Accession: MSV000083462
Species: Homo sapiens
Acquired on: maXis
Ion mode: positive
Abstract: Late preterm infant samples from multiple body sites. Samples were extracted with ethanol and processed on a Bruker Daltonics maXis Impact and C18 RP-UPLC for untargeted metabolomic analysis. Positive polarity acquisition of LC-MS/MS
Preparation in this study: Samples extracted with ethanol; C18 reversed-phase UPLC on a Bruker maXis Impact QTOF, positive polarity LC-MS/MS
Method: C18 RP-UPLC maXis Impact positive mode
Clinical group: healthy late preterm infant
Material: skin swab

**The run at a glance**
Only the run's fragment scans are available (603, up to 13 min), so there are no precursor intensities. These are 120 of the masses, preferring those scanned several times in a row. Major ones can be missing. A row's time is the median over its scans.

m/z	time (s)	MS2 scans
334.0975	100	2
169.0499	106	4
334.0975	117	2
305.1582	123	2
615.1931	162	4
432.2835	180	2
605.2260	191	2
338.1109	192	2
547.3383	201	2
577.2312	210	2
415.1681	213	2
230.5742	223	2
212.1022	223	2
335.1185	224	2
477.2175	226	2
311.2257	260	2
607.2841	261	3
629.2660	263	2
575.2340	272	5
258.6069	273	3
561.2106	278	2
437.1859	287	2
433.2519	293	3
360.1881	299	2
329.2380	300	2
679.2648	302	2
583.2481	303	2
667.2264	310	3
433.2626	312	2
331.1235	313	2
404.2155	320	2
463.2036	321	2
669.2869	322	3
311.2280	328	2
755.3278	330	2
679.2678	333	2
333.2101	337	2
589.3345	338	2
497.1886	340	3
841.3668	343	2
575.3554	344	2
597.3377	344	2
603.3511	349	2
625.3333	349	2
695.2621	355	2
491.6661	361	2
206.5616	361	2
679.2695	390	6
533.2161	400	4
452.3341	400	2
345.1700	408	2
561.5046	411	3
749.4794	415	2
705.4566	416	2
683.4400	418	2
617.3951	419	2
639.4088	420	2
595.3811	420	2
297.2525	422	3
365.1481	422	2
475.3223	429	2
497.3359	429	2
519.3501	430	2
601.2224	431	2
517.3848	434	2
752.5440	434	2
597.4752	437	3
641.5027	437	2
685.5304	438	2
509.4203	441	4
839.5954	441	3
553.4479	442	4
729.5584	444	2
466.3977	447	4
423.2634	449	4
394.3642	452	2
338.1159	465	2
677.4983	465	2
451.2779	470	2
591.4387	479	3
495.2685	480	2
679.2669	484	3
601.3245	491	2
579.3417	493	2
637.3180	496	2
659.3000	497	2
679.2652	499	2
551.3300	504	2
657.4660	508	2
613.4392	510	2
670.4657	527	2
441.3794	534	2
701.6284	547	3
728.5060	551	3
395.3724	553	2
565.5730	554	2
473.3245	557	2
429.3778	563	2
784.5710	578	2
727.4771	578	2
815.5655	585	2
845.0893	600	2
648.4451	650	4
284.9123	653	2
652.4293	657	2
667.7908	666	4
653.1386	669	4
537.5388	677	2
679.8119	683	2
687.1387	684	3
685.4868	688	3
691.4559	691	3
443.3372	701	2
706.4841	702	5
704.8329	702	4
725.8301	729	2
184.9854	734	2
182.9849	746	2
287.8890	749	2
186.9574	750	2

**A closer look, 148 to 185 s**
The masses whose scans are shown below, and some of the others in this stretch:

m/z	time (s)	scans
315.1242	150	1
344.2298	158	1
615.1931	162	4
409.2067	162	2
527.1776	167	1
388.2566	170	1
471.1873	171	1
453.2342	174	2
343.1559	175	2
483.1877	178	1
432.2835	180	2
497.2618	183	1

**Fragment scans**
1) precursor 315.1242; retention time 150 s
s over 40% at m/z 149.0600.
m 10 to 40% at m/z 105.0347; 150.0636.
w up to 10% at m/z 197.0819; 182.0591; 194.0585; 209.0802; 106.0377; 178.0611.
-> Likely Diethylene glycol dibenzoate, O=C(OCCOCCOC(=O)c1ccccc1)c1ccccc1 or a close isomer (C18H18O5, [M+H]+).
Peak assignments:
- 197.0819 = C10H13O4+
- 149.0600 = C9H9O2+
- 105.0347 = C7H5O+
Candidates for C18H18O5 [M+H]+, with the chance of each:
- Diethylene glycol dibenzoate, O=C(OCCOCCOC(=O)c1ccccc1)c1ccccc1 48%
- other 52%

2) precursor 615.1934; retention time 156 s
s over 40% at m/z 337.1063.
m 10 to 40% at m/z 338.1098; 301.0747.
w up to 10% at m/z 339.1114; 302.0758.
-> Ion formula probably C26H40NaO11S2+. This ion alone may not settle the call.

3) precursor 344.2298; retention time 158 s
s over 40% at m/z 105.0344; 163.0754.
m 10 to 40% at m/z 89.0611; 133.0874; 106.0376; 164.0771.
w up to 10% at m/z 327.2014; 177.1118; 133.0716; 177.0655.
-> Likely heptaethylene glycol, OCCOCCOCCOCCOCCOCCOCCO (C14H30O8, [M+NH4]+). Likely class: Organooxygen compounds.
Peak assignments:
- 327.2014 = C14H31O8+
- 177.1118 = C8H17O4+
- 163.0754 = C10H11O2+
- 133.0874 = C6H13O3+
- 105.0344 = C7H5O+
- 89.0611 = C4H9O2+
Candidates for C14H30O8 [M+NH4]+, with the chance of each:
- heptaethylene glycol, OCCOCCOCCOCCOCCOCCOCCO 88%
- other 12%

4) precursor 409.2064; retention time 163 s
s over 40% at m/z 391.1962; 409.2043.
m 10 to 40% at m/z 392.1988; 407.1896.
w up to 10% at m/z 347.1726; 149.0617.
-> Candidate ion formulas, none certain: C23H26FN4O2+, score 0.52. Top candidate: [M+H]+ of C23H25FN4O2. Neutral losses: H2O to 391.1962.

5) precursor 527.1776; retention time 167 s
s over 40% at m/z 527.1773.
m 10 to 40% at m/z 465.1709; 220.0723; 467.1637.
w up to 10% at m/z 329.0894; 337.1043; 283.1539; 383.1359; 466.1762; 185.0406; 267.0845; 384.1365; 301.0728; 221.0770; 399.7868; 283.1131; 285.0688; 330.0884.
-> C22H32NaO13+; most likely C22H32O13 as [M+Na]+. No structure assigned. Likely class: Saccharolipids. A better scan would help confirm this.
Peak assignments:
- 527.1773 = C22H32NaO13+ precursor
- 465.1709 = C21H30NaO10+
- 337.1043 = C20H17O5+
- 329.0894 = C14H17O9+
Candidates for C22H32O13 [M+Na]+, with the chance of each:
- COc1cc(CC(O)CO)ccc1OC1OC(COC(=O)CC(C)(O)CC(=O)O)C(O)C(O)C1O (in silico) 15%
- other 85%

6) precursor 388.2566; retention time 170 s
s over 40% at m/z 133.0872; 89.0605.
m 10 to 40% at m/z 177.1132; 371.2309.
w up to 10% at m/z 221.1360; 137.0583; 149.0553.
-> Likely Octaethylene glycol, OCCOCCOCCOCCOCCOCCOCCOCCO (C16H34O9, [M+NH4]+). Likely class: Organooxygen compounds.
Peak assignments:
- 371.2309 = C16H35O9+
- 177.1132 = C8H17O4+
- 137.0583 = C8H9O2+
- 133.0872 = C6H13O3+
- 89.0605 = C4H9O2+
Candidates for C16H34O9 [M+NH4]+, with the chance of each:
- Octaethylene glycol, OCCOCCOCCOCCOCCOCCOCCOCCO 90%
- other 10%

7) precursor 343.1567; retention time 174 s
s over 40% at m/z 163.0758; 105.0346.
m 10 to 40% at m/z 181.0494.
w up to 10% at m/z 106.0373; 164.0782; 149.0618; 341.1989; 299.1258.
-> Tentatively Di(propylene glycol) dibenzoate, CC(COCC(C)OC(=O)c1ccccc1)OC(=O)c1ccccc1 (C20H22O5, [M+H]+). Likely class: Benzene and substituted derivatives.
Peak assignments:
- 181.0494 = C9H9O4+
- 163.0758 = C10H11O2+
- 149.0618 = C9H9O2+
- 105.0346 = C7H5O+
Candidates for C20H22O5 [M+H]+, with the chance of each:
- Di(propylene glycol) dibenzoate, CC(COCC(C)OC(=O)c1ccccc1)OC(=O)c1ccccc1 60%
- 2-(2-benzoyloxypropoxy)propyl benzoate, CC(COC(=O)c1ccccc1)OCC(C)OC(=O)c1ccccc1 11%
- 3-(3-benzoyloxypropoxy)propyl benzoate, O=C(OCCCOCCCOC(=O)c1ccccc1)c1ccccc1 10%
- 2-(1-benzoyloxypropan-2-yloxy)propyl benzoate, CC(COC(=O)c1ccccc1)OC(C)COC(=O)c1ccccc1 9%
- other 10%

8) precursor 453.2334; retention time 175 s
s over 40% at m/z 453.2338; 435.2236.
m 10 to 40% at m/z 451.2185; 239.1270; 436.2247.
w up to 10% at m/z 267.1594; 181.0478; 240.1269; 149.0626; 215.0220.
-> C19H34N4NaO7+; most likely C19H34N4O7 as [M+Na]+. No structure assigned. This ion alone may not settle the call.
Peak assignments:
- 453.2338 = C19H34N4NaO7+ precursor
- 435.2236 = C19H32N4NaO6+

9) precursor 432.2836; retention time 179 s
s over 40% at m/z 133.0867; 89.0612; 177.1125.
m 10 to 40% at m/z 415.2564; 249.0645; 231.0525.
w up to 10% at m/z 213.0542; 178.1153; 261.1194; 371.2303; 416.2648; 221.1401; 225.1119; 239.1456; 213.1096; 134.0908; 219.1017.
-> Likely Nonaethylene glycol, OCCOCCOCCOCCOCCOCCOCCOCCOCCO (C18H38O10, [M+NH4]+). Likely class: Organooxygen compounds.
Peak assignments:
- 415.2564 = C18H39O10+
- 371.2303 = C16H35O9+
- 225.1119 = C12H17O4+
- 221.1401 = C10H21O5+
- 219.1017 = C13H15O3+
- 177.1125 = C8H17O4+
- 133.0867 = C6H13O3+
- 89.0612 = C4H9O2+
Candidates for C18H38O10 [M+NH4]+, with the chance of each:
- Nonaethylene glycol, OCCOCCOCCOCCOCCOCCOCCOCCOCCO 84%
- other 16%

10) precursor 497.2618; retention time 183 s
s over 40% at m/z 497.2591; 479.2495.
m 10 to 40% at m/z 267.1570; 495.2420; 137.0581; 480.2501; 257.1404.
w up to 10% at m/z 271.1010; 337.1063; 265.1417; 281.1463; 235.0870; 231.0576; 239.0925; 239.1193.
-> Candidate ion formulas, none certain: C23H37N4O8+, score 0.23; C26H38N2NaO6+, score 0.18. Neutral losses: H2O to 479.2495.

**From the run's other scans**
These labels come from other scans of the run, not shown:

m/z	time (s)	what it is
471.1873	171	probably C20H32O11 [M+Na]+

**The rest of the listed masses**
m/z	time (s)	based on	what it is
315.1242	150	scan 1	likely Diethylene glycol dibenzoate or an isomer, C18H18O5 [M+H]+, usually a lab contaminant
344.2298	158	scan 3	likely heptaethylene glycol, C14H30O8 [M+NH4]+, usually a lab contaminant
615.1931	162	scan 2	tentatively C26H40NaO11S2+
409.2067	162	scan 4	unknown
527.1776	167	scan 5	probably C22H32O13 [M+Na]+
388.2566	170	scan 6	likely Octaethylene glycol, C16H34O9 [M+NH4]+, usually a lab contaminant
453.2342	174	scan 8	probably C19H34N4O7 [M+Na]+
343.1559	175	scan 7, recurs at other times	tentatively Di(propylene glycol) dibenzoate, C20H22O5 [M+H]+, usually a lab contaminant (perhaps background, or a peak's tail)
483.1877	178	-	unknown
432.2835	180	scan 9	likely Nonaethylene glycol, C18H38O10 [M+NH4]+, usually a lab contaminant
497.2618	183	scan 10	unknown